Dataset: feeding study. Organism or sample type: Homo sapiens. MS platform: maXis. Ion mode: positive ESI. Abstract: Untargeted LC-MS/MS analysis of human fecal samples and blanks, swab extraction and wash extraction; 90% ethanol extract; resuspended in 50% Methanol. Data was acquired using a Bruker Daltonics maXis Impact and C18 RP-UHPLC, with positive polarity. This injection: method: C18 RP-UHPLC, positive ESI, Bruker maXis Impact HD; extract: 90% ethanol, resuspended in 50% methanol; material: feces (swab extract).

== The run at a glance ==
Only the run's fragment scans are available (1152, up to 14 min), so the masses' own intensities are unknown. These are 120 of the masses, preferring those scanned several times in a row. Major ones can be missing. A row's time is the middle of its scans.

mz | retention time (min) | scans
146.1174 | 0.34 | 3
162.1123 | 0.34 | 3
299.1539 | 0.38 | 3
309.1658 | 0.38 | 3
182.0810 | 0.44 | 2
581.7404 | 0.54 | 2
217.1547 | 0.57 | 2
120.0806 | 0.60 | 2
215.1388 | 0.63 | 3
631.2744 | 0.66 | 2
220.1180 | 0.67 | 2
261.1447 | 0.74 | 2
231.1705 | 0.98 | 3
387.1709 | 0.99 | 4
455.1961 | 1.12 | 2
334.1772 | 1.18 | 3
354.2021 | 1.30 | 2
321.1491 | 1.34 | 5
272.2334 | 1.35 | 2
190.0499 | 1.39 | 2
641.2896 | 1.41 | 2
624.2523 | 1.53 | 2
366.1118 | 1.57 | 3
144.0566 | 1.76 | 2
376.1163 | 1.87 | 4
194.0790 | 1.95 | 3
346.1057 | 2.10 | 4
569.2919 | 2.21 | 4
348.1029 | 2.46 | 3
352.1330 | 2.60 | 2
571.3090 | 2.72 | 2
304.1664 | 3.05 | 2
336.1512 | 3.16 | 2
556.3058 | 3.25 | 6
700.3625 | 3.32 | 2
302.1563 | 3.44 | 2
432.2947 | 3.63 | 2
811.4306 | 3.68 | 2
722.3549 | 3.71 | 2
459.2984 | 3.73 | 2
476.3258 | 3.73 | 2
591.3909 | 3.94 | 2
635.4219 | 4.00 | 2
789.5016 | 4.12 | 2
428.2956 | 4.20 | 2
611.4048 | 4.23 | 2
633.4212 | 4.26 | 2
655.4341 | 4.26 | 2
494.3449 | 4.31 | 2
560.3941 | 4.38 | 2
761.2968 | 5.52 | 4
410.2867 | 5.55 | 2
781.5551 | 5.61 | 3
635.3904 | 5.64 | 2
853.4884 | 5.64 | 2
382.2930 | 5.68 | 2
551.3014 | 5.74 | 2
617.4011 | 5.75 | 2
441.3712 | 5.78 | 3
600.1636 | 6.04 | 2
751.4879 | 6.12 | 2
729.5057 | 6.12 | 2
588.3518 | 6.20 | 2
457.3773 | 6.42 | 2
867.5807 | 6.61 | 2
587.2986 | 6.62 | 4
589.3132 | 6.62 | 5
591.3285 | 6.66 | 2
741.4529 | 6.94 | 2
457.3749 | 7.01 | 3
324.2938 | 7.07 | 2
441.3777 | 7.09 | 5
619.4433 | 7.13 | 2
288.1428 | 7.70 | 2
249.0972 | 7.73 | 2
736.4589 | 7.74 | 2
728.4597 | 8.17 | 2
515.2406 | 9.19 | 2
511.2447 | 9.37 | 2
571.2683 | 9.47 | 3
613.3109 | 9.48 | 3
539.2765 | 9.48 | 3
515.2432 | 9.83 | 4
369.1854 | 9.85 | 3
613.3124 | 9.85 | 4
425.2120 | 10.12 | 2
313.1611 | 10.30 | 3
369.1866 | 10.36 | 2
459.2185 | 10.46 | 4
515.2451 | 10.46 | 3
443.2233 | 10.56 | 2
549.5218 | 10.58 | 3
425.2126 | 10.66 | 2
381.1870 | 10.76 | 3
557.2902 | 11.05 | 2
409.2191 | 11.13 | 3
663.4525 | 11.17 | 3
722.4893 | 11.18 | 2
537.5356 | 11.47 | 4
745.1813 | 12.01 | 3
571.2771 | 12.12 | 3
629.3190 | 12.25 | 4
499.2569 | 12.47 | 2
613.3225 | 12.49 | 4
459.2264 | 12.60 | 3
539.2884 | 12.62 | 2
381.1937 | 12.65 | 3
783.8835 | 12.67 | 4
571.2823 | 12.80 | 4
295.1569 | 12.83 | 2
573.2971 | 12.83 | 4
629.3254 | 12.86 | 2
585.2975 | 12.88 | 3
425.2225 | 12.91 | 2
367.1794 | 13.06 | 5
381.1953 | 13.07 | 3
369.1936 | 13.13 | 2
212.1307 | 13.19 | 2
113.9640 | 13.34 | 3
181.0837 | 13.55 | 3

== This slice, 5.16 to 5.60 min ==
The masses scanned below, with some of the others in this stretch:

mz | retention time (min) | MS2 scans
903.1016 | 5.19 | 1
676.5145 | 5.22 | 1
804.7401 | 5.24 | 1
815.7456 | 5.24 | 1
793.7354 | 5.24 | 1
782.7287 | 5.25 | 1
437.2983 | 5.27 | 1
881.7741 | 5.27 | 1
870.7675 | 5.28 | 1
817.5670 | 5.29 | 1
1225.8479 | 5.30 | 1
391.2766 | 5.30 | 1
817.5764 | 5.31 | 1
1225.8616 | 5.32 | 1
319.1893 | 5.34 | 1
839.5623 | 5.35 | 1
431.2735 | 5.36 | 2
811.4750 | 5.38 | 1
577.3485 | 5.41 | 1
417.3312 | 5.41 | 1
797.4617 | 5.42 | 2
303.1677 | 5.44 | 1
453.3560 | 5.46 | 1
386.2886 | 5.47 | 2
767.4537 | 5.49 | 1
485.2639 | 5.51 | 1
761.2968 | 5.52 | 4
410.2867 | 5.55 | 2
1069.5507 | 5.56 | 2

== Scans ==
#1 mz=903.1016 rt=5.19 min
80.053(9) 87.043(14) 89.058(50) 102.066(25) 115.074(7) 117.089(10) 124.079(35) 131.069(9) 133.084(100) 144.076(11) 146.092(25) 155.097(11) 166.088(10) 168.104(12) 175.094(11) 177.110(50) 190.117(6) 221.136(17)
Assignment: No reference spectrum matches. No confident formula. By mass alone: 89.058 C4H9O2+, 87.043 C4H7O2+.

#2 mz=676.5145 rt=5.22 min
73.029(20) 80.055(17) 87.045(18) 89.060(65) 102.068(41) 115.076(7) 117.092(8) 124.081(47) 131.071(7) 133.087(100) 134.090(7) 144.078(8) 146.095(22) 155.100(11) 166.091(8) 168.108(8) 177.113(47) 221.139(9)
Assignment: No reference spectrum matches. No confident formula. By mass alone: 89.060 C4H9O2+, 87.045 C4H7O2+, 73.029 C3H5O2+.

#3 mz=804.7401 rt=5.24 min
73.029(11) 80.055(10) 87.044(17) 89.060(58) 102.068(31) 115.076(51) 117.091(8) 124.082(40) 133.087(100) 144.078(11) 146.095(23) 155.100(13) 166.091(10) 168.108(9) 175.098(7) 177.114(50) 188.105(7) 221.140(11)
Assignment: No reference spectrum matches. No confident formula. By mass alone: 89.060 C4H9O2+, 87.044 C4H7O2+, 73.029 C3H5O2+.

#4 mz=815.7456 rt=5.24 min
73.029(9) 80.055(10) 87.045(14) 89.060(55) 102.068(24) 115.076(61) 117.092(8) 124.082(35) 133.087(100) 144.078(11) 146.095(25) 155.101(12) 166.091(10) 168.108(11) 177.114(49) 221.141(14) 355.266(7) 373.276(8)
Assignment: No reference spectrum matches. No confident formula. By mass alone: 89.060 C4H9O2+, 87.045 C4H7O2+, 73.029 C3H5O2+.

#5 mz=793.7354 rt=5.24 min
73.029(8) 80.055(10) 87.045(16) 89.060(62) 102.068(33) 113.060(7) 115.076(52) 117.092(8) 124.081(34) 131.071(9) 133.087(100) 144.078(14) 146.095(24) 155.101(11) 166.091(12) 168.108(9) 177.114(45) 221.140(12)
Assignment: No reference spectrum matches. No confident formula. By mass alone: 89.060 C4H9O2+, 87.045 C4H7O2+, 73.029 C3H5O2+.

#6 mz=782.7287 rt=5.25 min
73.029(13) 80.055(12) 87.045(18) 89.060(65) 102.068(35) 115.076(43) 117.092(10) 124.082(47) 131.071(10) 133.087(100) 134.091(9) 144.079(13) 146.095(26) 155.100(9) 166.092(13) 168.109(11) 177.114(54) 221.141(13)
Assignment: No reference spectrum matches. No confident formula. By mass alone: 117.092 C6H13O2+, 89.060 C4H9O2+, 87.045 C4H7O2+, 73.029 C3H5O2+.

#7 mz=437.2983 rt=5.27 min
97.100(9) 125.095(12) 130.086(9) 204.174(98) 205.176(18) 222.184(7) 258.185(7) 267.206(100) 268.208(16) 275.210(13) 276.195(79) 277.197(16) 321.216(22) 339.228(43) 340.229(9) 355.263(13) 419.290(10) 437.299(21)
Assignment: Ion formula probably C24H41N2O5+. Estimated probability 0.64.
Peak assignments:
97.100: C7H13+
125.095: C8H13O+
130.086: C6H12NO2+
204.174: C14H22N+
222.184: C14H24NO+
258.185: C17H24NO+ (C7H17NO4 lost)
267.206: C15H27N2O2+ (C9H14O3 lost)
275.210: C17H27N2O+ (C7H14O4 lost)
276.195: C17H26NO2+ (C7H15NO3 lost)
321.216: C18H29N2O3+ (C6H12O2 lost)
419.290: C24H39N2O4+ (H2O lost)
437.299: precursor

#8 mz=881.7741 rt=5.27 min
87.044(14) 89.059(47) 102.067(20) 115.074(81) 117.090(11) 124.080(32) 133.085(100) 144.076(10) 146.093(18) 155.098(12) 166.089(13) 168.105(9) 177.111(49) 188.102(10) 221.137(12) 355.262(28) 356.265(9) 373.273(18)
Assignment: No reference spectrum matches. No confident formula. By mass alone: 89.059 C4H9O2+, 87.044 C4H7O2+.

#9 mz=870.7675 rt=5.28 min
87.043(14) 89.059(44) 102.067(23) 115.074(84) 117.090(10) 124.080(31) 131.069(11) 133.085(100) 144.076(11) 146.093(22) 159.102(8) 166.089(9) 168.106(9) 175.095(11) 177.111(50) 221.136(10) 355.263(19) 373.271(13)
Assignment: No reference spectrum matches. No confident formula. By mass alone: 89.059 C4H9O2+, 87.043 C4H7O2+.

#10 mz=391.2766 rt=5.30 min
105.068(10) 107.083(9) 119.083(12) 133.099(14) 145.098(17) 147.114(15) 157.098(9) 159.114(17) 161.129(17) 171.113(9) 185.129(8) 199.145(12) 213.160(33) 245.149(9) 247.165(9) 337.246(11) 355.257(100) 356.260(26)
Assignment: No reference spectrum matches. No confident formula. Precursor loses 2 H2O to 355.257, 3 H2O to 337.246.

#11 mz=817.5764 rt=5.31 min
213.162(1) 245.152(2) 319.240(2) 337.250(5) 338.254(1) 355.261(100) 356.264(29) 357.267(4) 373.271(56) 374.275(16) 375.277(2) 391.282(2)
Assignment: Ion formula probably C48H81O10+. Estimated probability 0.72.
Peak assignments:
337.250: C24H33O+
355.261: C24H35O2+
373.271: C24H37O3+

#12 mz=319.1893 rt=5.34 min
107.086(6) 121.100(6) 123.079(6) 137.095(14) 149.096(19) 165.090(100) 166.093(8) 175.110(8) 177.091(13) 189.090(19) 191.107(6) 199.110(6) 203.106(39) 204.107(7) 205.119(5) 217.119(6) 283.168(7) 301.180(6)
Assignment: Likely formula C19H26O4 ([M+H]+, ion C19H27O4+). Estimated probability 0.94.
Peak assignments:
107.086: C8H11+
121.100: C9H13+ (C10H14O4 lost)
123.079: C8H11O+ (C11H16O3 lost)
137.095: C9H13O+ (C10H14O3 lost)
149.096: C10H13O+ (C9H14O3 lost)
165.090: C10H13O2+ (C9H14O2 lost)
175.110: C12H15O+ (C7H12O3 lost)
177.091: C11H13O2+ (C8H14O2 lost)
189.090: C12H13O2+ (C7H14O2 lost)
191.107: C12H15O2+ (C7H12O2 lost)
199.110: C14H15O+ (C5H12O3 lost)
203.106: C13H15O2+ (C6H12O2 lost)
283.168: C19H23O2+ (2 H2O lost)
301.180: C19H25O3+ (H2O lost)

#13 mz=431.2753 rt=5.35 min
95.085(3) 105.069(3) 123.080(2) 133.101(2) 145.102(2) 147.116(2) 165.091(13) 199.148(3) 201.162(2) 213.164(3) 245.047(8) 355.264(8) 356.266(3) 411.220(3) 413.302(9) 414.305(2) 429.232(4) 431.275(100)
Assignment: Ion formula probably C24H40NaO5+. Estimated probability 0.77.
Peak assignments:
105.069: C8H9+
123.080: C8H11O+
133.101: C10H13+
145.102: C11H13+
165.091: C10H13O2+
199.148: C15H19+
213.164: C16H21+
431.275: precursor

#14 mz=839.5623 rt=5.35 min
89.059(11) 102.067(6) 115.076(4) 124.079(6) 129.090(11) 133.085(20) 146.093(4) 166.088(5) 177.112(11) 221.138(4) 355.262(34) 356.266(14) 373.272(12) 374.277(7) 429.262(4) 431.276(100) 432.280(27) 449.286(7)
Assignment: The ion is C48H80NaO10+. Estimated probability 1.00. Class: Steroids and steroid derivatives.
Peak assignments:
129.090: C7H13O2+

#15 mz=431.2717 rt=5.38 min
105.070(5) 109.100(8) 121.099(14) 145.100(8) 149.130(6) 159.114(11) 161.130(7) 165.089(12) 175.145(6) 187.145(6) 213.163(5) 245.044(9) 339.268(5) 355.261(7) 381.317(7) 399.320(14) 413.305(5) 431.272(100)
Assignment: Ion formula probably C24H40NaO5+. This scan alone may not settle the call. Estimated probability 0.75.
Peak assignments:
105.070: C8H9+
431.272: precursor

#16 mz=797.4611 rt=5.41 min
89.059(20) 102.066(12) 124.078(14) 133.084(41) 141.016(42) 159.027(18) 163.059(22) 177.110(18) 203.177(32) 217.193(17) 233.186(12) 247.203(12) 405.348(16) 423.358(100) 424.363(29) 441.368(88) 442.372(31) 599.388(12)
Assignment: [M+H]+ of C42H68O14; a weak lead is Soyasaponin III, CC1(C)CC(O)C2(C)CCC3(C)C(=CCC4C5(C)CCC(OC6OC(C(=O)O)C(O)C(O)C6OC6OC(CO)C(O)C(O)C6O)C(C)(CO)C5CCC43C)C2C1 or something close to it. Estimated probability 0.52. Class: Prenol lipids.
Peak assignments:
89.059: C4H9O2+
133.084: C6H13O3+
159.027: C6H7O5+
163.059: C6H11O5+
177.110: C8H17O4+
203.177: C15H23+
217.193: C16H25+
247.203: C17H27O+
405.348: C30H45+
423.358: C30H47O+
441.368: C30H49O2+
599.388: C36H55O7+ (C6H14O7 lost)
Ranked candidates for C42H68O14 [M+H]+:
Soyasaponin III, CC1(C)CC(O)C2(C)CCC3(C)C(=CCC4C5(C)CCC(OC6OC(C(=O)O)C(O)C(O)C6OC6OC(CO)C(O)C(O)C6O)C(C)(CO)C5CCC43C)C2C1 (0.39)
CC1(C)CC2C3=CCC4C5(C)CCC(OC6OC(C(=O)O)C(O)C(O)C6OC6OC(CO)C(O)C(O)C6O)C(C)(CO)C5CCC4(C)C3(C)CCC2(C)CC1O (0.07)
other (0.54)

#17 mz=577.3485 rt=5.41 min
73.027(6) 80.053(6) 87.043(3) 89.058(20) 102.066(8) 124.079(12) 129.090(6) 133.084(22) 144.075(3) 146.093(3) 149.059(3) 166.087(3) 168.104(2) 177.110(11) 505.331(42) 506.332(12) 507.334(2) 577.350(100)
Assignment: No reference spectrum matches. No confident formula. By mass alone: 89.058 C4H9O2+, 87.043 C4H7O2+, 73.027 C3H5O2+.

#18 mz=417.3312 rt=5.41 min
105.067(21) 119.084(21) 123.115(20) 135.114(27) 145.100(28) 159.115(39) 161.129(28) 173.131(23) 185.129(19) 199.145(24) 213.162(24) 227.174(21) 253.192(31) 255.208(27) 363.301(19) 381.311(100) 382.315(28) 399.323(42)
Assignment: Likely formula C27H48O5 ([M+H-2H2O]+, ion C27H45O3+). Estimated probability 0.87.
Peak assignments:
119.084: C9H11+
123.115: C9H15+
145.100: C11H13+
159.115: C12H15+
173.131: C13H17+
213.162: C16H21+
255.208: C19H27+ (C8H18O3 lost)
363.301: C27H39+ (3 H2O lost)
381.311: C27H41O+ (2 H2O lost)
399.323: C27H43O2+ (H2O lost)
Ranked candidates for C27H48O5 [M+H-2H2O]+:
CC(CO)CC(O)CC(C)C1CCC2C3C(O)CC4CC(O)CCC4(C)C3CC(O)C12C (0.06)
Latimerol, CC(CCCC(CO)CO)C1CCC2C3C(O)CC4CC(O)CCC4(C)C3CC(O)C12C (0.05)
5beta-Bufol, CC(CCCC(C)(O)CO)C1CCC2C3C(O)CC4CC(O)CCC4(C)C3CC(O)C12C (0.04)
other (0.85)

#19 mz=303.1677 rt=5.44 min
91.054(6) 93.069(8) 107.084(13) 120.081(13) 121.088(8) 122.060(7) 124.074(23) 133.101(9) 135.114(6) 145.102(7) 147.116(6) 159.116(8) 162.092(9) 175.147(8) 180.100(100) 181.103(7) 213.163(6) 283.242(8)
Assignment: Likely formula C17H22N2O3 ([M+H]+, ion C17H23N2O3+). This scan alone may not settle the call. Estimated probability 0.82.
Peak assignments:
91.054: C7H7+
93.069: C7H9+
107.084: C8H11+ (C9H12N2O3 lost)
120.081: C8H10N+ (C9H13NO3 lost)
122.060: C7H8NO+ (C10H15NO2 lost)
124.074: C7H10NO+ (C10H13NO2 lost)
133.101: C10H13+ (C7H10N2O3 lost)
135.114: C5H15N2O2+ (C12H8O lost)
145.102: C11H13+ (C6H10N2O3 lost)
147.116: C11H15+ (C6H8N2O3 lost)
159.116: C12H15+ (C5H8N2O3 lost)
162.092: C10H12NO+ (C7H11NO2 lost)
175.147: C13H19+ (C4H4N2O3 lost)
180.100: C10H14NO2+ (C7H9NO lost)
213.163: C16H21+ (CH2N2O3 lost)
Ranked candidates for C17H22N2O3 [M+H]+:
CCC1=C(C)C(=O)NC1=Cc1[nH]c(C)c(CCC(=O)O)c1C (0.16)
CCC1=C(CC)C(=Cc2[nH]cc(CCC(=O)O)c2C)NC1=O (0.03)
CCC1=C(C)C(=O)NC1=Cc1cc(C)c(CCCC(=O)O)[nH]1 (0.03)
other (0.78)

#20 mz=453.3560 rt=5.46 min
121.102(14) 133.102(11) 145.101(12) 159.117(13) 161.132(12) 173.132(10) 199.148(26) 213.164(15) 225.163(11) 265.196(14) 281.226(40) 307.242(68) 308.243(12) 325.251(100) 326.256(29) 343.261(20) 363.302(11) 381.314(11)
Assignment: The ion is C27H49O5+. Much of the strong signal is not assigned to this ion.

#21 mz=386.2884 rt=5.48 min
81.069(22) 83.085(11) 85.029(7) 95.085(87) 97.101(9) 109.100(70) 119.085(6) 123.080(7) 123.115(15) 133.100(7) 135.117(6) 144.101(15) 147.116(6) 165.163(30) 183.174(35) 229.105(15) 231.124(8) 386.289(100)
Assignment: Likely formula C21H39NO5 ([M+H]+, ion C21H40NO5+). This scan alone may not settle the call. Estimated probability 0.79.
Peak assignments:
81.069: C6H9+
83.085: C6H11+
85.029: C4H5O2+
95.085: C7H11+
97.101: C7H13+
109.100: C8H13+
119.085: C9H11+
123.080: C8H11O+
123.115: C9H15+
133.100: C10H13+
135.117: C10H15+
144.101: C7H14NO2+
147.116: C11H15+
165.163: C12H21+
183.174: C12H23O+
229.105: C11H17O5+ (C10H23N lost)
231.124: C11H19O5+ (C10H21N lost)
386.289: precursor

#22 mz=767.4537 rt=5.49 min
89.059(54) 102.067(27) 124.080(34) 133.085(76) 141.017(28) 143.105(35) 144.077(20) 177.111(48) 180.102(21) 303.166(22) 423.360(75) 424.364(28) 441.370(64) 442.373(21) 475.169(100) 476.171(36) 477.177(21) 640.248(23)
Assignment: The ion is C41H67O13+. This scan alone may not settle the call. Estimated probability 0.94.
Peak assignments:
89.059: C4H9O2+
133.085: C6H13O3+
141.017: C6H5O4+
143.105: C8H15O2+
177.111: C8H17O4+
423.360: C30H47O+
441.370: C30H49O2+

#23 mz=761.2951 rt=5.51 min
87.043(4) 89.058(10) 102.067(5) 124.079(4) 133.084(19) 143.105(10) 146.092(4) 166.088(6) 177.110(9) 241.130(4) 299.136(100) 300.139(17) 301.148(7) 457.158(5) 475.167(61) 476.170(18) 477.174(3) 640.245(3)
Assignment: [M+H]+ of C39H44N4O12; a weak lead is Bilirubin glucuronide, C=CC1=C(C)C(=Cc2[nH]c(Cc3[nH]c(C=C4NC(=O)C(C)=C4C=C)c(C)c3CCC(=O)O)c(CCC(=O)OC3OC(C(=O)O)C(O)C(O)C3O)c2C)NC1=O or something close to it. Estimated probability 0.51. Class: Tetrapyrroles and derivatives. This scan alone may not settle the call.
Peak assignments:
89.058: C4H9O2+
102.067: C3H8N3O+
143.105: C8H15O2+
146.092: C5H12N3O2+
166.088: C9H12NO2+
Ranked candidates for C39H44N4O12 [M+H]+:
Bilirubin glucuronide, C=CC1=C(C)C(=Cc2[nH]c(Cc3[nH]c(C=C4NC(=O)C(C)=C4C=C)c(C)c3CCC(=O)O)c(CCC(=O)OC3OC(C(=O)O)C(O)C(O)C3O)c2C)NC1=O (0.19)
mono(glucosyluronic acid)bilirubin, C=CC1=C(C)C(=Cc2[nH]c(Cc3[nH]c(C=C4NC(=O)C(C)=C4C=C)c(C)c3CCC(=O)OC3OC(C(=O)O)C(O)C(O)C3O)c(CCC(=O)O)c2C)NC1=O (0.17)
other (0.64)

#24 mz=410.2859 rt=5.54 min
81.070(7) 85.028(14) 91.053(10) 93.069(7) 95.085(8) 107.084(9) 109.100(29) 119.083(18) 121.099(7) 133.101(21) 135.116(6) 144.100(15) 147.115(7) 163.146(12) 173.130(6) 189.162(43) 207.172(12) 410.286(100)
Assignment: Likely formula C23H39NO5 ([M+H]+, ion C23H40NO5+). Estimated probability 0.81.
Peak assignments:
81.070: C6H9+
85.028: C4H5O2+
91.053: C7H7+
93.069: C7H9+
95.085: C7H11+
107.084: C8H11+
109.100: C8H13+
133.101: C10H13+
135.116: C10H15+
144.100: C7H14NO2+
163.146: C12H19+
189.162: C14H21+
207.172: C14H23O+
410.286: precursor

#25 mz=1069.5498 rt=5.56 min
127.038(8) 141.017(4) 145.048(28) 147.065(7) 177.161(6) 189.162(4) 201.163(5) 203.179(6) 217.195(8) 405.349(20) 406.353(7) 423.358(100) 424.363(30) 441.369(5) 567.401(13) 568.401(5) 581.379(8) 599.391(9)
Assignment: [M+H]+ of C54H84O21: Soyasaponin bg, CC1=C(O)C(=O)CC(OC2CC(C)(C)CC3C4=CCC5C6(C)CCC(OC7OC(C(=O)O)C(O)C(O)C7OC7OC(CO)C(O)C(O)C7OC7OC(C)C(O)C(O)C7O)C(C)(CO)C6CCC5(C)C4(C)CCC23C)O1, or an isomer much like it. Estimated probability 0.96.
Peak assignments:
127.038: C6H7O3+
141.017: C6H5O4+
145.048: C6H9O4+
147.065: C6H11O4+
189.162: C14H21+
201.163: C15H21+
203.179: C15H23+
217.195: C16H25+
405.349: C30H45+
423.358: C30H47O+
441.369: C30H49O2+
599.391: C36H55O7+
Ranked candidates for C54H84O21 [M+H]+:
Soyasaponin bg, CC1=C(O)C(=O)CC(OC2CC(C)(C)CC3C4=CCC5C6(C)CCC(OC7OC(C(=O)O)C(O)C(O)C7OC7OC(CO)C(O)C(O)C7OC7OC(C)C(O)C(O)C7O)C(C)(CO)C6CCC5(C)C4(C)CCC23C)O1 (0.50)
other (0.50)

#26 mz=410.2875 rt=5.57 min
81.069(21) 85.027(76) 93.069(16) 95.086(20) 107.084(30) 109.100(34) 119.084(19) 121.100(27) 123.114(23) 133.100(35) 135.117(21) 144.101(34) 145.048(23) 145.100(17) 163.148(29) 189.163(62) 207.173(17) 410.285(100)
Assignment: CAR 16:3;O, C23H39NO5, [M+H]+; acylcarnitine by its class-specific fragments.
Peak assignments:
81.069: C6H9+
85.027: C4H5O2+
93.069: C7H9+
95.086: C7H11+
107.084: C8H11+
109.100: C8H13+
119.084: C9H11+
121.100: C9H13+
133.100: C10H13+
135.117: C10H15+
144.101: C7H14NO2+
145.048: C6H9O4+
145.100: C11H13+
163.148: C12H19+
189.163: C14H21+
207.173: C14H23O+
410.285: precursor

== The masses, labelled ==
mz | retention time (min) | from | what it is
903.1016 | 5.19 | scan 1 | not assigned
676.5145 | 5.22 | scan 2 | not assigned
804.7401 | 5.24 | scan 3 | not assigned
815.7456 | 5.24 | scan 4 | not assigned
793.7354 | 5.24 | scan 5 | not assigned
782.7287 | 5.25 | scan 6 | not assigned
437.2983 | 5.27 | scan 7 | tentatively C24H41N2O5+
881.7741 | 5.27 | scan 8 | not assigned
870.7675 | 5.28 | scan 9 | not assigned
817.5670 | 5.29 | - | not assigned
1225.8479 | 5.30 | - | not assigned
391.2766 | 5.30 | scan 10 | not assigned
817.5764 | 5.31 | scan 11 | tentatively C48H81O10+
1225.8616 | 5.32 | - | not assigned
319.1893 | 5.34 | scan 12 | probably C19H26O4 [M+H]+
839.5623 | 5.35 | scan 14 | C48H80NaO10+
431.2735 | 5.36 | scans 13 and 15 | tentatively C24H40NaO5+
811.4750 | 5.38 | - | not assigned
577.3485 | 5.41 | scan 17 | not assigned
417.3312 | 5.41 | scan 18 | probably C27H48O5 [M+H-2H2O]+
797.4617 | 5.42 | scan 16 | tentatively Soyasaponin III or an isomer, C42H68O14 [M+H]+
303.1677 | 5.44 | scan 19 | probably C17H22N2O3 [M+H]+
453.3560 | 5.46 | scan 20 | probably C27H49O5+ (the spectrum may be mixed)
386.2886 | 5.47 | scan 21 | probably C21H39NO5 [M+H]+
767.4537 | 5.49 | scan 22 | probably C41H67O13+
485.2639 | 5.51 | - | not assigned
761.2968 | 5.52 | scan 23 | tentatively Bilirubin glucuronide or an isomer, C39H44N4O12 [M+H]+
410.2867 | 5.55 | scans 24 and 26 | CAR 16:3;O, C23H39NO5 [M+H]+
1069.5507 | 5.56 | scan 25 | Soyasaponin bg or an isomer, C54H84O21 [M+H]+